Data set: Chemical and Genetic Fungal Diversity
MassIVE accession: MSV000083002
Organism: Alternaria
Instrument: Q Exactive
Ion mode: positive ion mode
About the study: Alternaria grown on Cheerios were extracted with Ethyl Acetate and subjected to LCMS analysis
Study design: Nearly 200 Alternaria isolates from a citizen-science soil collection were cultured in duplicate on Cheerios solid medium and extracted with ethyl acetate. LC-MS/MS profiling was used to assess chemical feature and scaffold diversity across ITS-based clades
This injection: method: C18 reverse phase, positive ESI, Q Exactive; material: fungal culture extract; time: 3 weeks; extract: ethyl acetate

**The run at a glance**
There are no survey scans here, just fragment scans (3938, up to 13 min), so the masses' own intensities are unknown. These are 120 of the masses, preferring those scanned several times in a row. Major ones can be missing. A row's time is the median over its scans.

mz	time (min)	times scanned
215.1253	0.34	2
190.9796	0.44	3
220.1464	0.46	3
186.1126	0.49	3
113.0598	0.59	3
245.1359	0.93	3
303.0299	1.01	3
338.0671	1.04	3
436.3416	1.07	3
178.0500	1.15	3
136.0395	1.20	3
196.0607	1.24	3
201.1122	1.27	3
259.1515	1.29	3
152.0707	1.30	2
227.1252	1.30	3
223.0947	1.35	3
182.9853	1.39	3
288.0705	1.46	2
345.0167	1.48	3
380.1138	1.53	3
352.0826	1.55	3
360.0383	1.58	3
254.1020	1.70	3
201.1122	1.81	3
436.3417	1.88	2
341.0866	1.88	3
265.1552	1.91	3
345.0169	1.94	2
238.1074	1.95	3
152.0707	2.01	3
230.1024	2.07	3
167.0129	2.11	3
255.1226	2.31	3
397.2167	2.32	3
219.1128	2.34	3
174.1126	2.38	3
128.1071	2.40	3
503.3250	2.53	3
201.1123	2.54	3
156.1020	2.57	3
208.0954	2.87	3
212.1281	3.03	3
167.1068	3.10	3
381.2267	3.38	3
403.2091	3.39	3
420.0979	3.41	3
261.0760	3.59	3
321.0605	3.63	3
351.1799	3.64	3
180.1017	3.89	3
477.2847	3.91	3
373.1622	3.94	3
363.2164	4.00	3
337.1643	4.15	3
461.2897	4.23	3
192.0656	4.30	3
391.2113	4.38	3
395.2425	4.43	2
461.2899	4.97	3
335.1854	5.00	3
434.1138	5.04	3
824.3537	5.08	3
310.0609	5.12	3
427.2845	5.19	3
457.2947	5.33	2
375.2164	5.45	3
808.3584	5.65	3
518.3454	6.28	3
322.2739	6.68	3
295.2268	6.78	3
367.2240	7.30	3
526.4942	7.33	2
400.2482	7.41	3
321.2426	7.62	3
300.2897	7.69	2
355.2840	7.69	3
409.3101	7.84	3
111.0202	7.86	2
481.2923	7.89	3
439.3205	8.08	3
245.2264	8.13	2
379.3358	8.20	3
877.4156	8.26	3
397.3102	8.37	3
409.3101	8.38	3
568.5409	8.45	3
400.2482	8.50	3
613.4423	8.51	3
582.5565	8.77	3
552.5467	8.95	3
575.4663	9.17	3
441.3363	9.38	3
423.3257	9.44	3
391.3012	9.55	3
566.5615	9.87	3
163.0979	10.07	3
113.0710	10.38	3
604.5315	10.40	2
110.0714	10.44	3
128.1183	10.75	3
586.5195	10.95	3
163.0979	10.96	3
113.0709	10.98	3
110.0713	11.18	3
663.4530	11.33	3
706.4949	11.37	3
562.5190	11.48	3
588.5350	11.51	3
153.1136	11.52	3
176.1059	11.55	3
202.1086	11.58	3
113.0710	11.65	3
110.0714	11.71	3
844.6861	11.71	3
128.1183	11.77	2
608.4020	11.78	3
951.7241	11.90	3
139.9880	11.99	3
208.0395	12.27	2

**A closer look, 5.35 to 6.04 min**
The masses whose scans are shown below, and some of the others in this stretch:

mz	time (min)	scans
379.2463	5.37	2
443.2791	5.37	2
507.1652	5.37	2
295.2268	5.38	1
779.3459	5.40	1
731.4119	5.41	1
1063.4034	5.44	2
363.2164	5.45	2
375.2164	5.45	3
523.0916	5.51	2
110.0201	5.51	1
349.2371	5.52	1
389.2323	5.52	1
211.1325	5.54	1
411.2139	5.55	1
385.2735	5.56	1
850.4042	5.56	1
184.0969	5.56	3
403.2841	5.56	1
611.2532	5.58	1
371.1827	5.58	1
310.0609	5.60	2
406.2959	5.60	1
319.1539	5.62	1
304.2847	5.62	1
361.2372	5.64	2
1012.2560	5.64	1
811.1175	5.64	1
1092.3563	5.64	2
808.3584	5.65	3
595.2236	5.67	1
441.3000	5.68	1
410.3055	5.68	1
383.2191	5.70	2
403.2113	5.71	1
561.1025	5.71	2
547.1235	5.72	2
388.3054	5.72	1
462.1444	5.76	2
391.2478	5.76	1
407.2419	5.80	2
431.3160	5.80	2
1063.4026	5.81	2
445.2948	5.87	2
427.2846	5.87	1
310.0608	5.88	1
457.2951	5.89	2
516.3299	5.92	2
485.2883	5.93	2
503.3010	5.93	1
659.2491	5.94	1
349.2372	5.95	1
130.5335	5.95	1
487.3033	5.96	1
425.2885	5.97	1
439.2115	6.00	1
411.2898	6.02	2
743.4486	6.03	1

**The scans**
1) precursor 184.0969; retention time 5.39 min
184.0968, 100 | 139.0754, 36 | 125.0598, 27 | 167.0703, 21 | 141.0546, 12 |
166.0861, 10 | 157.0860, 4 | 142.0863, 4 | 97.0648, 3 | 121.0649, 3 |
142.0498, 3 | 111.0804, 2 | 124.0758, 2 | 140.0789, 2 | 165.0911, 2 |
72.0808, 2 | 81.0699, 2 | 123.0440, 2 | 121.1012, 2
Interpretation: C9H14NO3+; most likely C9H13NO3 as [M+H]+. No structure assigned.
Peaks: 72.0808 = C4H10N+; 81.0699 = C6H9+; 97.0648 = C6H9O+ (C3H5NO2 lost); 111.0804 = C7H11O+ (C2H3NO2 lost); 121.0649 = C8H9O+ (CH5NO2 lost); 123.0440 = C7H7O2+ (C2H7NO lost); 124.0758 = C7H10NO+ (C2H4O2 lost); 125.0598 = C7H9O2+ (C2H5NO lost); 139.0754 = C8H11O2+ (CH3NO lost); 141.0546 = C7H9O3+ (C2H5N lost); 142.0498 = C6H8NO3+ (C3H6 lost); 142.0863 = C7H12NO2+ (C2H2O lost); 157.0860 = C8H13O3+ (HCN lost); 166.0861 = C9H12NO2+ (H2O lost); 167.0703 = C9H11O3+ (NH3 lost); 184.0968 = C9H14NO3+ (precursor)
Ranked candidates for C9H13NO3 [M+H]+: 3-Aipta, CC(=O)C1=C(O)C(C(C)C)NC1=O (15%); something else (85%)

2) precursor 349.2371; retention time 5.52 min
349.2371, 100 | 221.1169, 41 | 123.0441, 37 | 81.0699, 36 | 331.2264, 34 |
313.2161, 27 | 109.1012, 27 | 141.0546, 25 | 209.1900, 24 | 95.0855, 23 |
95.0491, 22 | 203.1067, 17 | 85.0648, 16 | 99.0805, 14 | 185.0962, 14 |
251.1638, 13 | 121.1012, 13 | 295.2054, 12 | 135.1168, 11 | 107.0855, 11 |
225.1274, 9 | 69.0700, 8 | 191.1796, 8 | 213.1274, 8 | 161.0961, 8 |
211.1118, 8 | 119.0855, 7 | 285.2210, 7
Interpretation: Ion formula C21H33O4+; adduct and structure open.
Peaks: 69.0700 = C5H9+; 81.0699 = C6H9+; 85.0648 = C5H9O+; 95.0491 = C6H7O+; 95.0855 = C7H11+; 99.0805 = C6H11O+; 107.0855 = C8H11+; 109.1012 = C8H13+; 119.0855 = C9H11+; 123.0441 = C7H7O2+; 135.1168 = C10H15+; 141.0546 = C7H9O3+; 161.0961 = C11H13O+; 185.0962 = C13H13O+; 191.1796 = C14H23+; 203.1067 = C13H15O2+; 209.1900 = C14H25O+; 221.1169 = C13H17O3+; 251.1638 = C15H23O3+ (C6H10O lost); 285.2210 = C20H29O+ (CH2O2 + H2O lost); 295.2054 = C21H27O+ (3 H2O lost); 313.2161 = C21H29O2+ (2 H2O lost); 331.2264 = C21H31O3+ (H2O lost); 349.2371 = C21H33O4+ (precursor)

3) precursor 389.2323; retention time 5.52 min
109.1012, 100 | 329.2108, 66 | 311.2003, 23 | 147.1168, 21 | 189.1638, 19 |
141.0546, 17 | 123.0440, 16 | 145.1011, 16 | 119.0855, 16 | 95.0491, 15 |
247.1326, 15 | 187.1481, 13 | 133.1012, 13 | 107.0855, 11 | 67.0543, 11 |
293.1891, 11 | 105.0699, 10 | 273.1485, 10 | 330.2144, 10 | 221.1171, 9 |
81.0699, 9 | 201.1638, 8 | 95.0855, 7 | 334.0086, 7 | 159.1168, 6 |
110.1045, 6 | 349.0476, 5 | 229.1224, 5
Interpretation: Ion formula C23H33O5+; adduct and structure open.
Peaks: 67.0543 = C5H7+; 81.0699 = C6H9+; 95.0491 = C6H7O+; 95.0855 = C7H11+; 105.0699 = C8H9+; 107.0855 = C8H11+; 109.1012 = C8H13+; 119.0855 = C9H11+; 123.0440 = C7H7O2+; 133.1012 = C10H13+; 141.0546 = C7H9O3+; 145.1011 = C11H13+; 147.1168 = C11H15+; 159.1168 = C12H15+; 187.1481 = C14H19+; 189.1638 = C14H21+; 201.1638 = C15H21+; 221.1171 = C13H17O3+; 229.1224 = C15H17O2+; 247.1326 = C15H19O3+; 273.1485 = C17H21O3+; 293.1891 = C21H25O+; 311.2003 = C21H27O2+ (C2H6O3 lost); 329.2108 = C21H29O3+ (C2H4O2 lost)

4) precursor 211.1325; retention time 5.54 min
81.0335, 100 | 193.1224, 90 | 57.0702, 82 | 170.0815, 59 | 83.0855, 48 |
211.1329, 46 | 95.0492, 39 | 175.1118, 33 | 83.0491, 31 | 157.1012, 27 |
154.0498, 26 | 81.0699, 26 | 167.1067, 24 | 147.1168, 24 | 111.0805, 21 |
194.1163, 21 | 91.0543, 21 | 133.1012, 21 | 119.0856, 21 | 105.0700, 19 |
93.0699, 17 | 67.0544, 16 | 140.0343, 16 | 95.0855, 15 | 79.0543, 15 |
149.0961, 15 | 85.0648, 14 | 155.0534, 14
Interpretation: Ion formula C12H19O3+; adduct and structure open.
Peaks: 57.0702 = C4H9+; 67.0544 = C5H7+; 79.0543 = C6H7+; 81.0335 = C5H5O+; 81.0699 = C6H9+; 83.0491 = C5H7O+; 83.0855 = C6H11+; 85.0648 = C5H9O+; 91.0543 = C7H7+; 93.0699 = C7H9+; 95.0492 = C6H7O+; 95.0855 = C7H11+; 105.0700 = C8H9+; 111.0805 = C7H11O+; 119.0856 = C9H11+ (C3H8O3 lost); 133.1012 = C10H13+ (C2H6O3 lost); 147.1168 = C11H15+ (CH2O2 + H2O lost); 149.0961 = C10H13O+ (C2H6O2 lost); 157.1012 = C12H13+ (3 H2O lost); 167.1067 = C10H15O2+ (C2H4O lost); 175.1118 = C12H15O+ (2 H2O lost); 193.1224 = C12H17O2+ (H2O lost); 211.1329 = C12H19O3+ (precursor)

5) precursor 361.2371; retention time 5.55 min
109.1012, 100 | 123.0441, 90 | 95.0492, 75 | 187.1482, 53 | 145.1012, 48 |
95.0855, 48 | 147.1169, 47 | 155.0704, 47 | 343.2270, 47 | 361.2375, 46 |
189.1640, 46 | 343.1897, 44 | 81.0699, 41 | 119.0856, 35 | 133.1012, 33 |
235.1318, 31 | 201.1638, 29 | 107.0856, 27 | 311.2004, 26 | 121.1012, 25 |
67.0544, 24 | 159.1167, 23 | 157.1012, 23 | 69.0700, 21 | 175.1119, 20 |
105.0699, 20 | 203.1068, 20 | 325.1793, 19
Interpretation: Ion formula C22H33O4+; adduct and structure open.
Peaks: 67.0544 = C5H7+; 69.0700 = C5H9+; 81.0699 = C6H9+; 95.0492 = C6H7O+; 95.0855 = C7H11+; 105.0699 = C8H9+; 107.0856 = C8H11+; 109.1012 = C8H13+; 119.0856 = C9H11+; 123.0441 = C7H7O2+; 133.1012 = C10H13+; 145.1012 = C11H13+; 147.1169 = C11H15+; 155.0704 = C8H11O3+; 157.1012 = C12H13+; 159.1167 = C12H15+; 175.1119 = C12H15O+; 187.1482 = C14H19+; 189.1640 = C14H21+; 201.1638 = C15H21+; 203.1068 = C13H15O2+; 311.2004 = C21H27O2+; 343.2270 = C22H31O3+ (H2O lost); 361.2375 = C22H33O4+ (precursor)

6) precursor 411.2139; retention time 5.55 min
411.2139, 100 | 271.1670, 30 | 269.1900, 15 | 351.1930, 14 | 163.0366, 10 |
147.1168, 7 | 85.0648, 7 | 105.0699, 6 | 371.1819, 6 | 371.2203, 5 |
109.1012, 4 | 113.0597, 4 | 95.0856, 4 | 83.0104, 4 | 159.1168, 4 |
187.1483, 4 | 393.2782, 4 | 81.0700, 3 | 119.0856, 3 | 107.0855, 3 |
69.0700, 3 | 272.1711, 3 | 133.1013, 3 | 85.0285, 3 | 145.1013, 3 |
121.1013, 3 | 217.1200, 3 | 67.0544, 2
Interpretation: C23H32NaO5+; most likely C23H32O5 as [M+Na]+. No structure assigned.
Peaks: 67.0544 = C5H7+; 69.0700 = C5H9+; 81.0700 = C6H9+; 83.0104 = C2H4NaO2+; 85.0285 = C4H5O2+; 85.0648 = C5H9O+; 95.0856 = C7H11+; 105.0699 = C8H9+; 107.0855 = C8H11+; 109.1012 = C8H13+; 113.0597 = C6H9O2+; 119.0856 = C9H11+; 133.1013 = C10H13+; 145.1013 = C11H13+; 147.1168 = C11H15+; 159.1168 = C12H15+; 163.0366 = C7H8NaO3+; 187.1483 = C14H19+; 217.1200 = C12H18NaO2+; 269.1900 = C19H25O+; 271.1670 = C16H24NaO2+; 351.1930 = C21H28NaO3+ (C2H4O2 lost); 371.1819 = C20H28NaO5+ (C3H4 lost); 411.2139 = C23H32NaO5+ (precursor)

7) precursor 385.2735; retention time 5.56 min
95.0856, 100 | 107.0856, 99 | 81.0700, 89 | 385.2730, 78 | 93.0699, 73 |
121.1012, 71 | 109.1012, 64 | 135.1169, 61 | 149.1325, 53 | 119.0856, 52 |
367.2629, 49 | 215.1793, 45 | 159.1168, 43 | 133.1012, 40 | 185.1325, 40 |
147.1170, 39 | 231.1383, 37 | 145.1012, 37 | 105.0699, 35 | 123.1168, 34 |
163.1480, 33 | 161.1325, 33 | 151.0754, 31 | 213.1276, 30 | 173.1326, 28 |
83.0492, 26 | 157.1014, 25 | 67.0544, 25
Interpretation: Ion formula C25H37O3+; adduct and structure open. Likely class: Prenol lipids.
Peaks: 67.0544 = C5H7+; 81.0700 = C6H9+; 83.0492 = C5H7O+; 93.0699 = C7H9+; 95.0856 = C7H11+; 105.0699 = C8H9+; 107.0856 = C8H11+; 109.1012 = C8H13+; 119.0856 = C9H11+; 123.1168 = C9H15+; 133.1012 = C10H13+; 135.1169 = C10H15+; 145.1012 = C11H13+; 147.1170 = C11H15+; 149.1325 = C11H17+; 151.0754 = C9H11O2+; 157.1014 = C12H13+; 159.1168 = C12H15+; 161.1325 = C12H17+; 163.1480 = C12H19+; 173.1326 = C13H17+; 185.1325 = C14H17+; 213.1276 = C15H17O+; 215.1793 = C16H23+; 231.1383 = C15H19O2+; 367.2629 = C25H35O2+ (H2O lost); 385.2730 = C25H37O3+ (precursor)

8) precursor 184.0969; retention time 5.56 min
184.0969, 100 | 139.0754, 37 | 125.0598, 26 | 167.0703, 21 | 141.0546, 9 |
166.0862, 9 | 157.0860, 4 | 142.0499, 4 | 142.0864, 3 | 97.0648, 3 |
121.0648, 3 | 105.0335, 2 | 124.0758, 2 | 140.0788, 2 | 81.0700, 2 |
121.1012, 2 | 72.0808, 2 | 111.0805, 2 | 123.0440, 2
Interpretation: C9H14NO3+; most likely C9H13NO3 as [M+H]+. No structure assigned.
Peaks: 72.0808 = C4H10N+; 81.0700 = C6H9+; 97.0648 = C6H9O+ (C3H5NO2 lost); 105.0335 = C7H5O+; 111.0805 = C7H11O+ (C2H3NO2 lost); 121.0648 = C8H9O+ (CH5NO2 lost); 123.0440 = C7H7O2+ (C2H7NO lost); 124.0758 = C7H10NO+ (C2H4O2 lost); 125.0598 = C7H9O2+ (C2H5NO lost); 139.0754 = C8H11O2+ (CH3NO lost); 141.0546 = C7H9O3+ (C2H5N lost); 142.0499 = C6H8NO3+ (C3H6 lost); 142.0864 = C7H12NO2+ (C2H2O lost); 157.0860 = C8H13O3+ (HCN lost); 166.0862 = C9H12NO2+ (H2O lost); 167.0703 = C9H11O3+ (NH3 lost); 184.0969 = C9H14NO3+ (precursor)
Ranked candidates for C9H13NO3 [M+H]+: 3-Aipta, CC(=O)C1=C(O)C(C(C)C)NC1=O (15%); something else (85%)

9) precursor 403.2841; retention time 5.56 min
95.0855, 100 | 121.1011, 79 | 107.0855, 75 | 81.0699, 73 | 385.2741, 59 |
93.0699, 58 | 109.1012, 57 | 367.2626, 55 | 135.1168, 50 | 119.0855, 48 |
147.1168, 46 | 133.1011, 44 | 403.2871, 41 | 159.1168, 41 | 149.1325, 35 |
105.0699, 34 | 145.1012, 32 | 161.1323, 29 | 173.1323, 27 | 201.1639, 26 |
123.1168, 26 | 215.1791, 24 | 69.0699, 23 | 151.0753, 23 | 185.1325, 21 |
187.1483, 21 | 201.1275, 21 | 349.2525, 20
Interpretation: Tentatively terpestacin, CC1=CCC2(C)C(=O)C(O)=C(C(C)CO)C2CC=C(C)C(O)CCC(C)=CCC1 (C25H38O4, [M+H]+).
Peaks: 69.0699 = C5H9+; 81.0699 = C6H9+; 93.0699 = C7H9+; 95.0855 = C7H11+; 105.0699 = C8H9+; 107.0855 = C8H11+; 109.1012 = C8H13+; 119.0855 = C9H11+; 123.1168 = C9H15+; 133.1011 = C10H13+; 135.1168 = C10H15+; 145.1012 = C11H13+; 147.1168 = C11H15+; 149.1325 = C11H17+; 151.0753 = C9H11O2+; 159.1168 = C12H15+; 161.1323 = C12H17+; 173.1323 = C13H17+; 185.1325 = C14H17+; 187.1483 = C14H19+; 201.1275 = C14H17O+; 201.1639 = C15H21+; 215.1791 = C16H23+; 349.2525 = C25H33O+ (3 H2O lost); 367.2626 = C25H35O2+ (2 H2O lost); 385.2741 = C25H37O3+ (H2O lost); 403.2871 = C25H39O4+ (precursor)
Ranked candidates for C25H38O4 [M+H]+: terpestacin, CC1=CCC2(C)C(=O)C(O)=C(C(C)CO)C2CC=C(C)C(O)CCC(C)=CCC1 (51%); something else (49%)

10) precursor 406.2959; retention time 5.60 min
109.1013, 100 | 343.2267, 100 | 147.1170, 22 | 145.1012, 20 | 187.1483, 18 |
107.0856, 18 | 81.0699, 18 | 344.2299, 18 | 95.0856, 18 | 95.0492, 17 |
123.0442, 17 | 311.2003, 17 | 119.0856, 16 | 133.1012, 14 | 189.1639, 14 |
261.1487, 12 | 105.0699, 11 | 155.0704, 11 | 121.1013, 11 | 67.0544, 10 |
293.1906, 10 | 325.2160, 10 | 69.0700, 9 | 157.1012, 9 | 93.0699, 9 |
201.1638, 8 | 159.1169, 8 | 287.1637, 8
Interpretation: C24H40NO4+; most likely C24H36O4 as [M+NH4]+. No structure assigned.
Peaks: 67.0544 = C5H7+; 69.0700 = C5H9+; 81.0699 = C6H9+; 93.0699 = C7H9+; 95.0492 = C6H7O+; 95.0856 = C7H11+; 105.0699 = C8H9+; 107.0856 = C8H11+; 109.1013 = C8H13+; 119.0856 = C9H11+; 123.0442 = C7H7O2+; 133.1012 = C10H13+; 145.1012 = C11H13+; 147.1170 = C11H15+; 155.0704 = C8H11O3+; 157.1012 = C12H13+; 159.1169 = C12H15+; 187.1483 = C14H19+; 189.1639 = C14H21+; 201.1638 = C15H21+; 261.1487 = C16H21O3+; 293.1906 = C21H25O+; 311.2003 = C21H27O2+; 325.2160 = C22H29O2+; 343.2267 = C22H31O3+

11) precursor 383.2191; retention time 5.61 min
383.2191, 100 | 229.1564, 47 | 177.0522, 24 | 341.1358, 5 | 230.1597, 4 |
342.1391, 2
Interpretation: C22H32NaO4+; most likely C22H32O4 as [M+Na]+. No structure assigned. Likely class: Prenol lipids.
Peaks: 177.0522 = C8H10NaO3+; 229.1564 = C14H22NaO+; 383.2191 = C22H32NaO4+ (precursor)

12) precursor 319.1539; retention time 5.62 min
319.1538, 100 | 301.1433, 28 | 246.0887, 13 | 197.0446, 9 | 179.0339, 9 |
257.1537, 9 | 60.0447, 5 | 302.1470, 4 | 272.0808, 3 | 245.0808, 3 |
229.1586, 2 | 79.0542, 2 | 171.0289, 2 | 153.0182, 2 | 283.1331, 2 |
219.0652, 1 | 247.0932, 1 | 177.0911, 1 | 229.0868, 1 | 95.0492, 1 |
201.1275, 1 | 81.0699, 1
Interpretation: C18H23O5+; most likely C18H22O5 as [M+H]+. No structure assigned.
Peaks: 79.0542 = C6H7+; 81.0699 = C6H9+; 95.0492 = C6H7O+; 153.0182 = C7H5O4+; 171.0289 = C7H7O5+; 177.0911 = C11H13O2+; 179.0339 = C9H7O4+; 197.0446 = C9H9O5+; 201.1275 = C14H17O+; 219.0652 = C12H11O4+; 229.0868 = C14H13O3+ (C4H10O2 lost); 229.1586 = C16H21O+ (C2H2O4 lost); 245.0808 = C14H13O4+ (C4H10O lost); 246.0887 = C14H14O4+•; 257.1537 = C17H21O2+ (CH2O3 lost); 283.1331 = C18H19O3+ (2 H2O lost); 301.1433 = C18H21O4+ (H2O lost); 319.1538 = C18H23O5+ (precursor)

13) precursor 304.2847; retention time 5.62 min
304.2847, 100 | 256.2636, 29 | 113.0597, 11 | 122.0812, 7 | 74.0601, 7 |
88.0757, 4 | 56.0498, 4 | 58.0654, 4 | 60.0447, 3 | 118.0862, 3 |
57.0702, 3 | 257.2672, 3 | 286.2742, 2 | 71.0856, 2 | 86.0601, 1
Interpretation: Ion formula C17H38NO3+; adduct and structure open. Likely class: Organonitrogen compounds.
Peaks: 56.0498 = C3H6N+; 57.0702 = C4H9+; 58.0654 = C3H8N+; 60.0447 = C2H6NO+; 71.0856 = C5H11+; 74.0601 = C3H8NO+; 86.0601 = C4H8NO+; 88.0757 = C4H10NO+; 113.0597 = C6H9O2+; 118.0862 = C5H12NO2+; 122.0812 = C4H12NO3+; 256.2636 = C16H34NO+ (CH4O2 lost); 286.2742 = C17H36NO2+ (H2O lost); 304.2847 = C17H38NO3+ (precursor)

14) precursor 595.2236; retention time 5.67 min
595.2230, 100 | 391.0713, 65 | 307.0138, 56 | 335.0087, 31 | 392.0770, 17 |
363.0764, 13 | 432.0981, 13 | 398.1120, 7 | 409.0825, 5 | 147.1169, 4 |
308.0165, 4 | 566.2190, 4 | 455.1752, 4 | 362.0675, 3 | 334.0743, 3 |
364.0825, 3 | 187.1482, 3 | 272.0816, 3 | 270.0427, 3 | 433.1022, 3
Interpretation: Best formula C33H33F3N2O3S as [M+H]+; not identified further.
Peaks: 147.1169 = C11H15+; 187.1482 = C14H19+; 595.2230 = C33H34F3N2O3S+ (precursor)

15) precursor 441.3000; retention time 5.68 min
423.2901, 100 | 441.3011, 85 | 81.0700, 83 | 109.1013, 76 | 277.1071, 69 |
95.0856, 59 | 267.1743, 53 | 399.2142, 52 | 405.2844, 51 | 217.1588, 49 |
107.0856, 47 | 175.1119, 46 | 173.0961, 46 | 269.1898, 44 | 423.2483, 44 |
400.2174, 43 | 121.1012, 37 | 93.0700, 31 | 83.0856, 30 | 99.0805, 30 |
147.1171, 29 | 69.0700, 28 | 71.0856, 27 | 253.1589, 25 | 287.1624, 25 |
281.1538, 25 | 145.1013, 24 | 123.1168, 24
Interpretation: Ion formula probably C28H41O4+.
Peaks: 69.0700 = C5H9+; 71.0856 = C5H11+; 81.0700 = C6H9+; 83.0856 = C6H11+; 93.0700 = C7H9+; 95.0856 = C7H11+; 99.0805 = C6H11O+; 107.0856 = C8H11+; 109.1013 = C8H13+; 123.1168 = C9H15+; 145.1013 = C11H13+; 147.1171 = C11H15+; 173.0961 = C12H13O+; 175.1119 = C12H15O+; 217.1588 = C15H21O+; 253.1589 = C18H21O+; 267.1743 = C19H23O+; 269.1898 = C19H25O+; 281.1538 = C19H21O2+; 423.2901 = C28H39O3+ (H2O lost); 441.3011 = C28H41O4+ (precursor)

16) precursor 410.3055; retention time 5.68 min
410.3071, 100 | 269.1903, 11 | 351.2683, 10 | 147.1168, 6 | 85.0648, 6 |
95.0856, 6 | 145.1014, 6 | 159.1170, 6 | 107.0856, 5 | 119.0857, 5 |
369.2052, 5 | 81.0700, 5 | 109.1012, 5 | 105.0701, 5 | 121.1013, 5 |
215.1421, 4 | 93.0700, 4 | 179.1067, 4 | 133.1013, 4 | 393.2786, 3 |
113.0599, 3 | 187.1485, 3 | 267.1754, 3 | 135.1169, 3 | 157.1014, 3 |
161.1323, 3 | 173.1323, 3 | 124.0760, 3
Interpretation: Ion formula C27H40NO2+; adduct and structure open.
Peaks: 81.0700 = C6H9+; 85.0648 = C5H9O+; 93.0700 = C7H9+; 95.0856 = C7H11+; 105.0701 = C8H9+; 107.0856 = C8H11+; 109.1012 = C8H13+; 113.0599 = C6H9O2+; 119.0857 = C9H11+; 124.0760 = C7H10NO+; 133.1013 = C10H13+; 135.1169 = C10H15+; 145.1014 = C11H13+; 147.1168 = C11H15+; 157.1014 = C12H13+; 159.1170 = C12H15+; 161.1323 = C12H17+; 173.1323 = C13H17+; 179.1067 = C11H15O2+; 187.1485 = C14H19+; 267.1754 = C19H23O+; 269.1903 = C19H25O+; 351.2683 = C25H35O+ (C2H5NO lost); 393.2786 = C27H37O2+ (NH3 lost); 410.3071 = C27H40NO2+ (precursor)

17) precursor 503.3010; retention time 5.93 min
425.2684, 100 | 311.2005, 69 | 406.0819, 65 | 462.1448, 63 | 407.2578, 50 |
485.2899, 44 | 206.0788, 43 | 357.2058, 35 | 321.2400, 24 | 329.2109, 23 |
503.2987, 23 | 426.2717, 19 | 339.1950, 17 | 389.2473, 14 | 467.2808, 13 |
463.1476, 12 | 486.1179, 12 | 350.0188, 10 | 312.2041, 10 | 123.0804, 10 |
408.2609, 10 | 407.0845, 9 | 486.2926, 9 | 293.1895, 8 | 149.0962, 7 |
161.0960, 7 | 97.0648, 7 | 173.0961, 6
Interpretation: C29H43O7+; most likely C29H42O7 as [M+H]+. No structure assigned.
Peaks: 97.0648 = C6H9O+; 123.0804 = C8H11O+; 149.0962 = C10H13O+; 161.0960 = C11H13O+; 173.0961 = C12H13O+; 293.1895 = C21H25O+; 311.2005 = C21H27O2+; 329.2109 = C21H29O3+; 339.1950 = C22H27O3+; 357.2058 = C22H29O4+; 389.2473 = C27H33O2+; 407.2578 = C27H35O3+; 425.2684 = C27H37O4+ (C2H6O3 lost); 467.2808 = C29H39O5+ (2 H2O lost); 485.2899 = C29H41O6+ (H2O lost); 503.2987 = C29H43O7+ (precursor)
Ranked candidates for C29H42O7 [M+H]+: C=C1CCC2(OC1)OC1CC3C4CC=C5CC(OC(C)=O)C(O)C(O)C5(C)C4CC(O)C3(C)C1C2C (10%); something else (90%)

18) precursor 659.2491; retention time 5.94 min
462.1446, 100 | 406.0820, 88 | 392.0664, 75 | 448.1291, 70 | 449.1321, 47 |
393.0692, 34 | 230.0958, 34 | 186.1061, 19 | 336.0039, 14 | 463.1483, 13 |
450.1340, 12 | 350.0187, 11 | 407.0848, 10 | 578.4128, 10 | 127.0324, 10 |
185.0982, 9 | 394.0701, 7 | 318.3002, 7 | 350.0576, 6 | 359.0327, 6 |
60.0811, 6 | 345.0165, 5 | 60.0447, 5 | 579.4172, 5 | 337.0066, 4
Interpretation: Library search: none. No formula scored well. Small ions: 60.0811 C3H10N+, 60.0447 C2H6NO+.

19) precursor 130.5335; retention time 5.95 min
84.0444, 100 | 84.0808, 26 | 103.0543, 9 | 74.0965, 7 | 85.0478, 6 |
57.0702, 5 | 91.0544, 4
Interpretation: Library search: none. No formula scored well.

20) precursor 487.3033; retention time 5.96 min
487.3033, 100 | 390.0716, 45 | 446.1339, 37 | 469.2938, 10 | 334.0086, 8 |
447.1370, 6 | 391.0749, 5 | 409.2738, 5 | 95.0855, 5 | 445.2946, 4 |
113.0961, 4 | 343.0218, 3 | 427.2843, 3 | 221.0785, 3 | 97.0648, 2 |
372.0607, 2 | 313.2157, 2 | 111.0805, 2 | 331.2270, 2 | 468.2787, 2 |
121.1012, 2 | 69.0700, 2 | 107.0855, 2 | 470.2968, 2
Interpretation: C27H44NaO6+; most likely C27H44O6 as [M+Na]+. No structure assigned.

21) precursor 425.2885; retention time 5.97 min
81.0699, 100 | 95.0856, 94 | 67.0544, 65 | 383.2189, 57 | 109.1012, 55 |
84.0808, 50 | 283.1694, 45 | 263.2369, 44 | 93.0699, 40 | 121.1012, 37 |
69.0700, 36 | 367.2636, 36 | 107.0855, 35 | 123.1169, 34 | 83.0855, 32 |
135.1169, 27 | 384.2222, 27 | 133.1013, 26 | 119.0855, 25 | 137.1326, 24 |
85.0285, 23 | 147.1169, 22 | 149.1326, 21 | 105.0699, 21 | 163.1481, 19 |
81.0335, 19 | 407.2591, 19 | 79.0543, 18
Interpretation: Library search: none. No formula scored well. Losses from the precursor: C6H10O5 to 263.2369. Small ions: 163.1481 C12H19+, 149.1326 C11H17+, 147.1169 C11H15+, 137.1326 C10H17+, 135.1169 C10H15+, 133.1013 C10H13+, 123.1169 C9H15+, 119.0855 C9H11+, 109.1012 C8H13+, 107.0855 C8H11+, 105.0699 C8H9+, 95.0856 C7H11+, 93.0699 C7H9+, 85.0285 C4H5O2+, 84.0808 C5H10N+, 83.0855 C6H11+, 81.0699 C6H9+, 81.0335 C5H5O+, 79.0543 C6H7+, 69.0700 C5H9+, 67.0544 C5H7+. Possible markers: 84.0808 (lysine or pipecolate immonium).

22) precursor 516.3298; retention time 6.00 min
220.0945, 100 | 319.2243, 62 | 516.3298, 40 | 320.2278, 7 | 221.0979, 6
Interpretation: C28H47NNaO6+; most likely C28H47NO6 as [M+Na]+. No structure assigned.
Peaks: 220.0945 = C10H15NNaO3+; 319.2243 = C18H32NaO3+; 516.3298 = C28H47NNaO6+ (precursor)

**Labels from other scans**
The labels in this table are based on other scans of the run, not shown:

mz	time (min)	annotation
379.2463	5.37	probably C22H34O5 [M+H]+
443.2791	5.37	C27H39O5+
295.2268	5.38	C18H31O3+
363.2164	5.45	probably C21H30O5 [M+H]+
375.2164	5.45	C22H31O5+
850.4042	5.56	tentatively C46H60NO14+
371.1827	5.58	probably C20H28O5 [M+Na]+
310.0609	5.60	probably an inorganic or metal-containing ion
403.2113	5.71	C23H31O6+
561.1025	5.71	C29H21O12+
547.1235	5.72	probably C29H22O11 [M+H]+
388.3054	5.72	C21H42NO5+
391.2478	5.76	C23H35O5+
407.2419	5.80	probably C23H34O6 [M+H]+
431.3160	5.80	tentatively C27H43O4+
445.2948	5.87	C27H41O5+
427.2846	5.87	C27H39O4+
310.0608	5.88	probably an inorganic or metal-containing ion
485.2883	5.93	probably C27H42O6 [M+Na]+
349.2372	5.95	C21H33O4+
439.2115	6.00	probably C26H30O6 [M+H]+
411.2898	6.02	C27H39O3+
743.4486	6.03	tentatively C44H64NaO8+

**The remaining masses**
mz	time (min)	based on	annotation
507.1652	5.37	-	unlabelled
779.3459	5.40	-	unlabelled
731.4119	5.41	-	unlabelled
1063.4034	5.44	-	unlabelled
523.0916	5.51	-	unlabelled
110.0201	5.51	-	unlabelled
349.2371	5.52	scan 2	C21H33O4+
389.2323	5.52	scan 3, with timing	probably [M+H]+ of the molecule that gives 411.2139 (C23H32O5)
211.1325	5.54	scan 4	C12H19O3+
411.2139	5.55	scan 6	probably C23H32O5 [M+Na]+
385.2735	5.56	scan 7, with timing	probably [M+H-H2O]+ of the molecule that gives 403.2841 (tentatively terpestacin)
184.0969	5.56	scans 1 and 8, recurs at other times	probably C9H13NO3 [M+H]+ (perhaps background, or a peak's tail)
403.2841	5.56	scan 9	tentatively terpestacin, C25H38O4 [M+H]+
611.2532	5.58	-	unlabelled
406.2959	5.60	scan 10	probably C24H36O4 [M+NH4]+
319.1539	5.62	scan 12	probably C18H22O5 [M+H]+
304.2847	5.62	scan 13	C17H38NO3+
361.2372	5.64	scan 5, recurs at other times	C22H33O4+ (perhaps background, or a peak's tail)
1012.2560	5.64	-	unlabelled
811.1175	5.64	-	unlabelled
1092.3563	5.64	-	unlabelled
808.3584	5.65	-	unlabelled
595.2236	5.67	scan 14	probably C33H33F3N2O3S [M+H]+
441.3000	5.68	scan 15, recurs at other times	tentatively C28H41O4+ (perhaps background, or a peak's tail)
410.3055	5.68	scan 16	C27H40NO2+
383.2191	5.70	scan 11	probably C22H32O4 [M+Na]+
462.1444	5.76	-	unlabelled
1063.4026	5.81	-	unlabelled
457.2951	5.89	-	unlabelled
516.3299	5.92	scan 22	probably C28H47NO6 [M+Na]+
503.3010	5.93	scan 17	probably C29H42O7 [M+H]+
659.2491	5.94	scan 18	unlabelled
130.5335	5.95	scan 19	unlabelled
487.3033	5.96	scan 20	probably C27H44O6 [M+Na]+
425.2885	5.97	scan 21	unlabelled

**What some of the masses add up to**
- At 5.55 min, 2 masses probably come from one molecule, C23H32O5: 411.2139 [M+Na]+ and 389.2323 [M+H]+.
- At 5.56 min, 2 masses probably come from one molecule, tentatively terpestacin (C25H38O4): 403.2841 [M+H]+ and 385.2735 [M+H-H2O]+.